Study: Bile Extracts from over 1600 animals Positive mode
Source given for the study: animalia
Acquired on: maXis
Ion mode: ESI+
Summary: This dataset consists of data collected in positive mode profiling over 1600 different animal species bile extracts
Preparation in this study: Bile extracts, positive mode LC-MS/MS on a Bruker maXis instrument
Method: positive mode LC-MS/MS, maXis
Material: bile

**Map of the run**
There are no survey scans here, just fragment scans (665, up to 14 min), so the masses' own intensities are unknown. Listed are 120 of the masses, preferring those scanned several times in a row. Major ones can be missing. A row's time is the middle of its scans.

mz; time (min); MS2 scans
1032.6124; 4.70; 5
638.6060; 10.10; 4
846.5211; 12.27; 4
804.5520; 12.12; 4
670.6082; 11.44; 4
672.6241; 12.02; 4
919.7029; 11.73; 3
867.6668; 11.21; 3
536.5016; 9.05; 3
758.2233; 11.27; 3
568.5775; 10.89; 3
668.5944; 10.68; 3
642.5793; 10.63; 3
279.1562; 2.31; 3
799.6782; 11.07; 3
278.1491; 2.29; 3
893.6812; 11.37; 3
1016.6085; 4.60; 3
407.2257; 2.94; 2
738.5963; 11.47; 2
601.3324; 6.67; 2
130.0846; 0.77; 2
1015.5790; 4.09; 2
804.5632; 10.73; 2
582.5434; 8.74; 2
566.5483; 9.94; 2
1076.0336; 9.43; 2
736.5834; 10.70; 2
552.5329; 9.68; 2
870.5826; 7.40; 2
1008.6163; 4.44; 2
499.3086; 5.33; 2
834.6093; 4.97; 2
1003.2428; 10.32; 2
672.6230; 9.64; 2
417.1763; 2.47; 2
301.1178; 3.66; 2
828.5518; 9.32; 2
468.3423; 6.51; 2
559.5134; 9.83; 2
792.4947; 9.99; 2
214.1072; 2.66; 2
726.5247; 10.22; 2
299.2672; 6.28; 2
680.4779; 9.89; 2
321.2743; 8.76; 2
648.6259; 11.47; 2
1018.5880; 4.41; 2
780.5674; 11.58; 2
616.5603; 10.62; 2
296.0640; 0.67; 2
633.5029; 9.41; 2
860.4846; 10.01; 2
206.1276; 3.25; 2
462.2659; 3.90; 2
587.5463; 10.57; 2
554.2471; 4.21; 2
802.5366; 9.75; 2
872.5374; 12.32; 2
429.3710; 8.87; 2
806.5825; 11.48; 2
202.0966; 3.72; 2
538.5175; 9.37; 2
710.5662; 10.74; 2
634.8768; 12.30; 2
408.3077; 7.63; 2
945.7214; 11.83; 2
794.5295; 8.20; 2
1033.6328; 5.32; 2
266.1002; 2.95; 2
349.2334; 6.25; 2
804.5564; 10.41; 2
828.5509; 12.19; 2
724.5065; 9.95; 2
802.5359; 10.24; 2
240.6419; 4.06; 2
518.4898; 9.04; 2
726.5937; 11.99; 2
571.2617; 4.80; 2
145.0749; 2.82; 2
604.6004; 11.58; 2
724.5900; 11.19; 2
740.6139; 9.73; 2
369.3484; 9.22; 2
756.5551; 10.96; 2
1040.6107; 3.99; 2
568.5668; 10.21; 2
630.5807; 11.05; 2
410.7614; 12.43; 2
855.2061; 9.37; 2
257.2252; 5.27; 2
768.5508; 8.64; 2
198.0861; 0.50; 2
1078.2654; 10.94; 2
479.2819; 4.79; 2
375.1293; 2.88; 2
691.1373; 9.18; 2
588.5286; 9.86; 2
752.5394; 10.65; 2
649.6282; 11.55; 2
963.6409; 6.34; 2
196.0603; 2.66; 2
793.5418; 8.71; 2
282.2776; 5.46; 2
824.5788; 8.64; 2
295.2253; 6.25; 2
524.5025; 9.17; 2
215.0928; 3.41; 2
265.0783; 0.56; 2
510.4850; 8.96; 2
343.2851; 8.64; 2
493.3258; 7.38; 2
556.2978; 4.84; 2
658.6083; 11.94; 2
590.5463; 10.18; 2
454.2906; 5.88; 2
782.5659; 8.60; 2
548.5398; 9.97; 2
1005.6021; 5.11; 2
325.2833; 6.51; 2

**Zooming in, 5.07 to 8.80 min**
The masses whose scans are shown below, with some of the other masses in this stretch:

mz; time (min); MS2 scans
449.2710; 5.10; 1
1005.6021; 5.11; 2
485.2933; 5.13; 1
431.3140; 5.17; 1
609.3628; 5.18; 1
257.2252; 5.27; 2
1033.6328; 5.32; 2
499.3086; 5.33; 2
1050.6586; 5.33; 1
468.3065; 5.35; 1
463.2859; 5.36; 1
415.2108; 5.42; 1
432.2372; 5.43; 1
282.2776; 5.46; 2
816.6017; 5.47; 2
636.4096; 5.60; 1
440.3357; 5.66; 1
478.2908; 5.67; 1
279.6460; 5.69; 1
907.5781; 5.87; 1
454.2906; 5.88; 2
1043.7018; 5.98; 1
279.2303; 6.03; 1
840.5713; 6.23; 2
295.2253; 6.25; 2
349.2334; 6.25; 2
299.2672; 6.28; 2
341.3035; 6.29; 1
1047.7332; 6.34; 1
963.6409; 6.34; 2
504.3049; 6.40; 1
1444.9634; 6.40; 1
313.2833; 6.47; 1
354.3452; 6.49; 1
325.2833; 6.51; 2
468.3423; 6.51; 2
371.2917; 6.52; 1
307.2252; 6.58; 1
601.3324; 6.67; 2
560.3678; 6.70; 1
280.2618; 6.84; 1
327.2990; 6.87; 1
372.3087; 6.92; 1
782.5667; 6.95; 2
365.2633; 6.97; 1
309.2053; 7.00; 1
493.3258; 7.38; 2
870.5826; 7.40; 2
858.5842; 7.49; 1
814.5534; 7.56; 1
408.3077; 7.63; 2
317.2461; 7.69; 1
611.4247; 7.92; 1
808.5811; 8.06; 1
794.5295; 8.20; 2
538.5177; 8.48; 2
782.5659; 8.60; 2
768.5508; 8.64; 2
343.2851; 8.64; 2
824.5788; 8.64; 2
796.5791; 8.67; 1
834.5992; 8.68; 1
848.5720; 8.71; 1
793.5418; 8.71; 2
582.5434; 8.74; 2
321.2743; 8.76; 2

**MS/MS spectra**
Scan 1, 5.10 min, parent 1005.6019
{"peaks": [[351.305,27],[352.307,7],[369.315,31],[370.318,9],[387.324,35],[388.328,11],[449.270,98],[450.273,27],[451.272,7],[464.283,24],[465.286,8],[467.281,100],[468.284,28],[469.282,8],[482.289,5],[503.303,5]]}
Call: C52H93O14S2+; most likely C26H46O7S as [2M+H]+. No structure assigned. This ion alone may not settle the call. (p = 0.73)

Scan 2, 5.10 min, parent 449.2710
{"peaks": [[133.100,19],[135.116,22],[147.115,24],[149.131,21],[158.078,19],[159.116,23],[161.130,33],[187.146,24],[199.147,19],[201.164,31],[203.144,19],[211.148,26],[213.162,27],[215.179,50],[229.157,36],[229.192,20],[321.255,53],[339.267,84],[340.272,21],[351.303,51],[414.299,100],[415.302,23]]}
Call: Best ion formula, uncertain: C26H41O4S+. This ion alone may not settle the call. (p = 0.63)

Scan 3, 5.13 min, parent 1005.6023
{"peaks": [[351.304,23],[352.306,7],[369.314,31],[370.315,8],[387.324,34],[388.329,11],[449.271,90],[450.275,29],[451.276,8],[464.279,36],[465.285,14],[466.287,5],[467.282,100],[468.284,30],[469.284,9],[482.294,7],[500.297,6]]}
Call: C52H93O14S2+; most likely C26H46O7S as [2M+H]+. No structure assigned. This ion alone may not settle the call. (p = 0.70)

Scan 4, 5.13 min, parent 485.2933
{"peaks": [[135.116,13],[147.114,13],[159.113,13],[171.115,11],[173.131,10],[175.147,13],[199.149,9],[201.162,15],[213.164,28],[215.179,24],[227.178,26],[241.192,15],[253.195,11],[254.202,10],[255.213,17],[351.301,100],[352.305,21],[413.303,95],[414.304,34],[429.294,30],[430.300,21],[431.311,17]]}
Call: Elutes with scan 1, and together they fit one molecule, C26H46O7S, as [2M+H]+ there and [M+H-H2O]+ here. The ion is then C26H45O6S+.

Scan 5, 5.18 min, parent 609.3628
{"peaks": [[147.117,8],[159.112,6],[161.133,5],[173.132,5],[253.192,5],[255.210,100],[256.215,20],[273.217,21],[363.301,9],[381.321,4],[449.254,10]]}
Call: C33H53O10+; most likely C33H52O10 as [M+H]+. No structure assigned. (p = 0.96) Likely class: Steroids and steroid derivatives.

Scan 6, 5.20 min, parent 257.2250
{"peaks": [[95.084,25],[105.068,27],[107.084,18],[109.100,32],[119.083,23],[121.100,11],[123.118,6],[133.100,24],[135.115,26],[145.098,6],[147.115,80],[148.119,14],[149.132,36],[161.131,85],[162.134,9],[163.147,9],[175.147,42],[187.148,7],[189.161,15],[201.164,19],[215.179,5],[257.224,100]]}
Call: Peaks explained: 175.147 C13H19+, 161.131 C12H17+, 149.132 C11H17+, 147.115 C11H15+, 109.100 C8H13+, 105.068 C8H9+. Composition C19H29+; not identified further. (p = 1.00).
Candidates, with the chance of each:
Androstane-3,17-diol, CC12CCC3C(CCC4CC(O)CCC43C)C1CCC2O as [M+H-2H2O]+ (0.16)
CC12CCCC1C1CC=C3CC(O)CCC3(C)C1CC2 as [M+H-H2O]+ (0.09)
CC12CCCC=C1CCC1C2CCC2(C)C(O)CCC12 as [M+H-H2O]+ (0.09)
something else (0.66)

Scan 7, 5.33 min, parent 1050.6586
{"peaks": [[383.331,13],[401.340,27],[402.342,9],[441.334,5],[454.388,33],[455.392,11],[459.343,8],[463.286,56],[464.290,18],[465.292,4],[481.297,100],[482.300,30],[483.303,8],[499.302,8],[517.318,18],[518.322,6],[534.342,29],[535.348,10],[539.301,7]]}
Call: C54H100NO14S2+; most likely C27H48O7S as [2M+NH4]+. No structure assigned. (p = 0.92) Likely class: Steroids and steroid derivatives. This ion alone may not settle the call.

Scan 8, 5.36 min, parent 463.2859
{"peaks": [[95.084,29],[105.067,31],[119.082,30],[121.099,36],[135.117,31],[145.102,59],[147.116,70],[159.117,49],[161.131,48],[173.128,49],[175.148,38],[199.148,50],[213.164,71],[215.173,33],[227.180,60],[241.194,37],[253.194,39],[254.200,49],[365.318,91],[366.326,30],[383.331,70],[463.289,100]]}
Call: Fragments: 383.331 C27H43O+, 365.318 C27H41+, 213.164 C16H21+, 147.116 C11H15+. Composition C27H43O4S+; not identified further. (p = 0.98) Likely class: Steroids and steroid derivatives.

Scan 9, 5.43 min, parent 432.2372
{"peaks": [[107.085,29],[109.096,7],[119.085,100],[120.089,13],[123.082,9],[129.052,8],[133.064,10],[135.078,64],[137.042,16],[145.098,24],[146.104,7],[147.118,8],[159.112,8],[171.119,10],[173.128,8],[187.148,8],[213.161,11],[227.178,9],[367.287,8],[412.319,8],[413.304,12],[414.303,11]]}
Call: Assigned ions: 213.161 C16H21+, 133.064 C9H9O+, 119.085 C9H11+, 107.085 C8H11+. Best ion formula, uncertain: C24H34NO6+. Some main peaks are unassigned, so the spectrum may be mixed.

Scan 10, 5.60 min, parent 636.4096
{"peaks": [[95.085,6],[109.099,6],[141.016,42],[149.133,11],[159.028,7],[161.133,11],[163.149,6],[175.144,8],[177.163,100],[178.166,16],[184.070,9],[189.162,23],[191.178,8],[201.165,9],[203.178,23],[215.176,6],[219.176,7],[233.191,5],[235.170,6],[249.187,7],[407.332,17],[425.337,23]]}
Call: Assigned ions: 189.162 C14H21+, 177.163 C13H21+, 141.016 C6H5O4+. C35H58NO9+; most likely C35H54O9 as [M+NH4]+. No structure assigned. (p = 0.95)

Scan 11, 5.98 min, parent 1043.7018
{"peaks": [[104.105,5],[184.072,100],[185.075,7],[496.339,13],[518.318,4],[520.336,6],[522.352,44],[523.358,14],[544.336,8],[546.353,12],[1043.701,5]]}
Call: Assigned ions: 184.072 C5H15NO4P+, 104.105 C5H14NO+. Composition C52H105N2O14P2+; not identified further. (p = 0.90) Likely class: Glycerophospholipids.

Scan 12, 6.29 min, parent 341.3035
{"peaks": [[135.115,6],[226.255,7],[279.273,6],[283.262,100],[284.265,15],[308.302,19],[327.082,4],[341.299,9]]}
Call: Assigned product ions: 283.262 C18H35O2+, 135.115 C10H15+. Best ion formula, uncertain: C21H41O3+. (p = 0.56).
Candidates for C21H40O3 [M+H]+, with the chance of each:
1-hydroxypropyl (E)-octadec-9-enoate, CCCCCCCCC=CCCCCCCCC(=O)OC(O)CC (0.07)
2-prop-2-enoxyethyl hexadecanoate, C=CCOCCOC(=O)CCCCCCCCCCCCCCC (in silico) (0.03)
something else (0.90)

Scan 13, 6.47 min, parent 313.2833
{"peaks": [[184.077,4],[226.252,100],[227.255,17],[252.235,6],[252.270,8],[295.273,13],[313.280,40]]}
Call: Neutral losses: H2O to 295.273. Assigned product ions: 295.273 C18H35N2O+, 226.252 C15H32N+. Best ion formula, uncertain: C18H37N2O2+. (p = 0.80)

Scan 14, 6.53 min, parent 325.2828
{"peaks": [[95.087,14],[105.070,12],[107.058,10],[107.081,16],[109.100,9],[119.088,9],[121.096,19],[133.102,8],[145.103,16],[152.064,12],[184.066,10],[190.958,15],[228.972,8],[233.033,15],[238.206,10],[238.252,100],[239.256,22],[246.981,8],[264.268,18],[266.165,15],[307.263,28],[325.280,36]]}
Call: Ranked ion formulas (unconfirmed): C19H37N2O2+, score 0.70. The first would be C19H36N2O2 as [M+H]+. Under C19H37N2O2+: fragment formulas: 264.268 C18H34N+, 238.252 C16H32N+, 121.096 C4H13N2O2+, 107.081 C3H11N2O2+, 107.058 C6H7N2+, 105.070 C8H9+.

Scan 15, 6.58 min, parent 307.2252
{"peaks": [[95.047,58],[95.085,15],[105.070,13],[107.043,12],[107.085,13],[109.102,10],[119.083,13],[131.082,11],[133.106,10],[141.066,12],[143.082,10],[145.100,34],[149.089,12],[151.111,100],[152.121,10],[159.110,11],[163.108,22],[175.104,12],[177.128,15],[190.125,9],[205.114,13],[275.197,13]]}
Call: Peaks explained: 275.197 C18H27O2+, 151.111 C10H15O+, 145.100 C11H13+, 105.070 C8H9+, 95.085 C7H11+, 95.047 C6H7O+. Composition C19H31O3+; not identified further. (p = 0.99)

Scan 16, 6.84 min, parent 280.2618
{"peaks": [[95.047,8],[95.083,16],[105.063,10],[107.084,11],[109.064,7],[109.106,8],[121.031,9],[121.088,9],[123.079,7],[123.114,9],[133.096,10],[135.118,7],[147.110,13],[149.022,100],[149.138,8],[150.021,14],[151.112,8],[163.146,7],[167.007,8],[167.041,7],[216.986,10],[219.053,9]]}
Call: Composition C18H34NO+; not identified further. This scan alone may not settle the call. Some main peaks are unassigned, so the spectrum may be mixed.

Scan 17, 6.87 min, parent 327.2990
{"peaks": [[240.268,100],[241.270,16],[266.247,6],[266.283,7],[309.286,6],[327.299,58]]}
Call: Assigned product ions: 266.283 C18H36N+, 266.247 C17H32NO+, 240.268 C16H34N+. Composition C19H39N2O2+; not identified further. (p = 0.99)

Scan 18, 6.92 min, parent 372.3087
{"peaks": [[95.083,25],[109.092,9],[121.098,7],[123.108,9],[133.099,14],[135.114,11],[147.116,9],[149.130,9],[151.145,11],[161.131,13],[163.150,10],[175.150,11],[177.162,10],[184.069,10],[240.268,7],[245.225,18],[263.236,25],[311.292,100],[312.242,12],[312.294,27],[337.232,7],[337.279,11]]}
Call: Assigned ions: 311.292 C20H39O2+, 263.236 C18H31O+. Best ion formula, uncertain: C21H42NO4+. (p = 0.56)

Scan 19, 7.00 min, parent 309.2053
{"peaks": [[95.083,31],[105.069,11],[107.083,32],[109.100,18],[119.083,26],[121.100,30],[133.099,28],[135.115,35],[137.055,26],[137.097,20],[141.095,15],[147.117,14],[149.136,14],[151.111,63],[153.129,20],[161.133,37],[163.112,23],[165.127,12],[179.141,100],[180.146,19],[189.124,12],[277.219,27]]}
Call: Peaks explained: 179.141 C12H19O+, 151.111 C10H15O+, 135.115 C10H15+, 133.099 C10H13+, 121.100 C9H13+, 107.083 C8H11+. Composition C18H29O4+; not identified further. (p = 0.93)

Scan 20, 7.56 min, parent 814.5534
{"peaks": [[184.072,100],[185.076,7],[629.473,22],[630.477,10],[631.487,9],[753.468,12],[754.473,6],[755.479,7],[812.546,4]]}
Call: Fragment formulas: 755.479 C41H72O10P+, 184.072 C5H15NO4P+. A weak lead: PC 36:4;O2, C44H80NO10P, [M+H]+. (p = 0.63)

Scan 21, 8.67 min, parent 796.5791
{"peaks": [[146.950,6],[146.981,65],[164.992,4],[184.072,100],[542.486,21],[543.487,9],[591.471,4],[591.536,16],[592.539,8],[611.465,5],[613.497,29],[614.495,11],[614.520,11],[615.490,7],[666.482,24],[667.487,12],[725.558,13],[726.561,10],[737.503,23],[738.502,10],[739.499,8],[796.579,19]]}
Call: Neutral losses: C3H9N to 737.503. Peaks explained: 666.482 C38H69NO6P+, 184.072 C5H15NO4P+. C45H83NO8P+; most likely C45H82NO8P as [M+H]+. No structure assigned. (p = 0.76) Likely class: Glycerophospholipids.

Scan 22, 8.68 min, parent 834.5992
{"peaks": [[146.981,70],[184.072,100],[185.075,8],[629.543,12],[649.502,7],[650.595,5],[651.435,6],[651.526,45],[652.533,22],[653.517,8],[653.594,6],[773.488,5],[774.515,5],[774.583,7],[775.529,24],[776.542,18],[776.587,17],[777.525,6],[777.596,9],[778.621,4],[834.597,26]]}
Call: Neutral losses: C3H9N to 775.529. Probably PC 40:6, C48H84NO8P, as [M+H]+. This scan alone may not settle the call. (p = 0.90)

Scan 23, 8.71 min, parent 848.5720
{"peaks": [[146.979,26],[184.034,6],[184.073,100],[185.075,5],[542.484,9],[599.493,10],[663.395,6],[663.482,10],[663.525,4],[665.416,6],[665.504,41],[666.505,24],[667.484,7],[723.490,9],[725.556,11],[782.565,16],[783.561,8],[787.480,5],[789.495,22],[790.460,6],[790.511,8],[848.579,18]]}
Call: Neutral losses: C3H9N to 789.495. A weak lead: PC 40:7;O, C48H82NO9P, [M+H]+. This scan alone may not settle the call. (p = 0.60)

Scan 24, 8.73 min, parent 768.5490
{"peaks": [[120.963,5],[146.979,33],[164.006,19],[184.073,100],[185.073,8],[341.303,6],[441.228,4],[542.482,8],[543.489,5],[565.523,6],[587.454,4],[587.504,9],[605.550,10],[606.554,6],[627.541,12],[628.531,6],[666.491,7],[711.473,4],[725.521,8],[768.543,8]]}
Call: Fragment formulas: 627.541 C38H76O4P+, 605.550 C39H73O4+, 587.504 C38H67O4+, 341.303 C21H41O3+. Best ion formula, uncertain: C43H79NO8P+.

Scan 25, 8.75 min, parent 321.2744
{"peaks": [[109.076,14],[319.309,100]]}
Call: Best ion formula, uncertain: C19H38NaO2+. This ion alone may not settle the call. Some main peaks are unassigned, so the spectrum may be mixed.

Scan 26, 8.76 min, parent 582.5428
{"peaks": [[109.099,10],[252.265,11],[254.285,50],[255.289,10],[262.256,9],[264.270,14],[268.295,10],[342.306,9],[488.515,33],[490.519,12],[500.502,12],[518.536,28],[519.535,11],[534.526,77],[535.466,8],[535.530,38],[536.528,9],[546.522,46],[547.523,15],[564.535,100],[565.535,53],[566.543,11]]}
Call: Peaks explained: 564.535 C36H70NO3+, 534.526 C35H68NO2+, 254.285 C17H36N+. C36H72NO4+; most likely C36H71NO4 as [M+H]+. No structure assigned. (p = 0.93).
Candidates for C36H71NO4 [M+H]+, with the chance of each:
CCCCCCCCCCCCCC=CC(O)C(CO)NC(CCCCCCCCCCCCCCCC)C(=O)O (in silico) (0.07)
something else (0.93)

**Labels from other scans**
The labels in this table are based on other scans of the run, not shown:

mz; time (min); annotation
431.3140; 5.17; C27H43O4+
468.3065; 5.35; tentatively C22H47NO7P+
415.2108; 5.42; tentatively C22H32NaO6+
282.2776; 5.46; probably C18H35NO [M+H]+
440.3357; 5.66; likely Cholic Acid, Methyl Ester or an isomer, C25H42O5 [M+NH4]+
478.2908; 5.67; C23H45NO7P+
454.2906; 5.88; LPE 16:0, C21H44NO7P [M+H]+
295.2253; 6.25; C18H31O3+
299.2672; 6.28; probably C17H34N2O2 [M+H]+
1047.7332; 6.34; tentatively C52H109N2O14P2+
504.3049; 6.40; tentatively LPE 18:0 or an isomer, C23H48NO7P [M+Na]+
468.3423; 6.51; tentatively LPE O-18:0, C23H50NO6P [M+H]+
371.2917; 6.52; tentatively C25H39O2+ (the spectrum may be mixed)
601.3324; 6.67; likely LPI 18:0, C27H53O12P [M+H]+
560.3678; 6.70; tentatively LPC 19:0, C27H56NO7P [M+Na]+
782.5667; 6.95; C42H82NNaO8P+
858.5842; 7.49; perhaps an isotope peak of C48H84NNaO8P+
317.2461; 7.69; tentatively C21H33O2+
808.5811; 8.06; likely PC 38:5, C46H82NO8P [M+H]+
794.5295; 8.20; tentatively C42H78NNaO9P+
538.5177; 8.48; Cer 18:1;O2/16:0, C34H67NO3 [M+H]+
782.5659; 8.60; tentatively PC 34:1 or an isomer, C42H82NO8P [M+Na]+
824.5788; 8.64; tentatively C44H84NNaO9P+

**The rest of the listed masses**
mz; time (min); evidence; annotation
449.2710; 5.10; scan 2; tentatively C26H41O4S+
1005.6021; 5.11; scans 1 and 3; probably C26H46O7S [2M+H]+
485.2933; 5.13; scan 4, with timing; probably [M+H-H2O]+ of the molecule that gives 1005.6021 (C26H46O7S)
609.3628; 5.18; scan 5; probably C33H52O10 [M+H]+
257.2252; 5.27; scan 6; C19H29+
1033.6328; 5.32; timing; probably [2M+H]+ of the molecule that gives 1050.6586 (C27H48O7S)
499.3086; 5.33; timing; probably [M+H-H2O]+ of the molecule that gives 1050.6586 (C27H48O7S)
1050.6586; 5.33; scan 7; probably C27H48O7S [2M+NH4]+
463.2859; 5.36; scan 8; C27H43O4S+
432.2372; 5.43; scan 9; tentatively C24H34NO6+ (the spectrum may be mixed)
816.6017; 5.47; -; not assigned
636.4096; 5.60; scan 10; probably C35H54O9 [M+NH4]+
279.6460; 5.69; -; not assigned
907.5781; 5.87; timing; probably [2M+H]+ of the molecule that gives 454.2906 (LPE 16:0)
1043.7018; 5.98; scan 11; C52H105N2O14P2+
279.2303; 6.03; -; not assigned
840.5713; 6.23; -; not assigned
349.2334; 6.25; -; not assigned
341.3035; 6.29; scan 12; tentatively C21H41O3+
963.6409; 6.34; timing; probably [2M+H]+ of the molecule that gives 504.3049 (tentatively LPE 18:0 or an isomer)
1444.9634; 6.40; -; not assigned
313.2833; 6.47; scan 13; tentatively C18H37N2O2+
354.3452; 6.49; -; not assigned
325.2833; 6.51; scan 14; not assigned
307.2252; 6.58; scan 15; C19H31O3+
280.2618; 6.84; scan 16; probably C18H34NO+ (the spectrum may be mixed)
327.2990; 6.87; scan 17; C19H39N2O2+
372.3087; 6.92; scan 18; tentatively C21H42NO4+
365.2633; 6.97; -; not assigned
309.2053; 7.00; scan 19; C18H29O4+
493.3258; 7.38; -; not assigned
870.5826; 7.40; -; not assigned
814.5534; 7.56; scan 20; tentatively PC 36:4;O2, C44H80NO10P [M+H]+
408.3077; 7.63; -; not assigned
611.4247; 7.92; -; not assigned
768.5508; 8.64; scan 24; tentatively C43H79NO8P+
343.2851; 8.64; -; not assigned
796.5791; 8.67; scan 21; probably C45H82NO8P [M+H]+
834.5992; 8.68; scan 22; likely PC 40:6, C48H84NO8P [M+H]+
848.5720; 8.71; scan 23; tentatively PC 40:7;O, C48H82NO9P [M+H]+
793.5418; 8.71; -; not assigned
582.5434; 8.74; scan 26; probably C36H71NO4 [M+H]+
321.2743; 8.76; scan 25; tentatively C19H38NaO2+ (the spectrum may be mixed)

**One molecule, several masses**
- At 5.11 min, 2 masses probably come from one molecule, C26H46O7S: 1005.6021 [2M+H]+ and 485.2933 [M+H-H2O]+.
- At 5.33 min, 3 masses probably come from one molecule, C27H48O7S: 1050.6586 [2M+NH4]+, 499.3086 [M+H-H2O]+ and 1033.6328 [2M+H]+.
- At 5.88 min, 2 masses probably come from one molecule, LPE 16:0 (C21H44NO7P): 454.2906 [M+H]+ and 907.5781 [2M+H]+.
- At 6.40 min, 2 masses probably come from one molecule, tentatively LPE 18:0 or an isomer (C23H48NO7P): 504.3049 [M+Na]+ and 963.6409 [2M+H]+.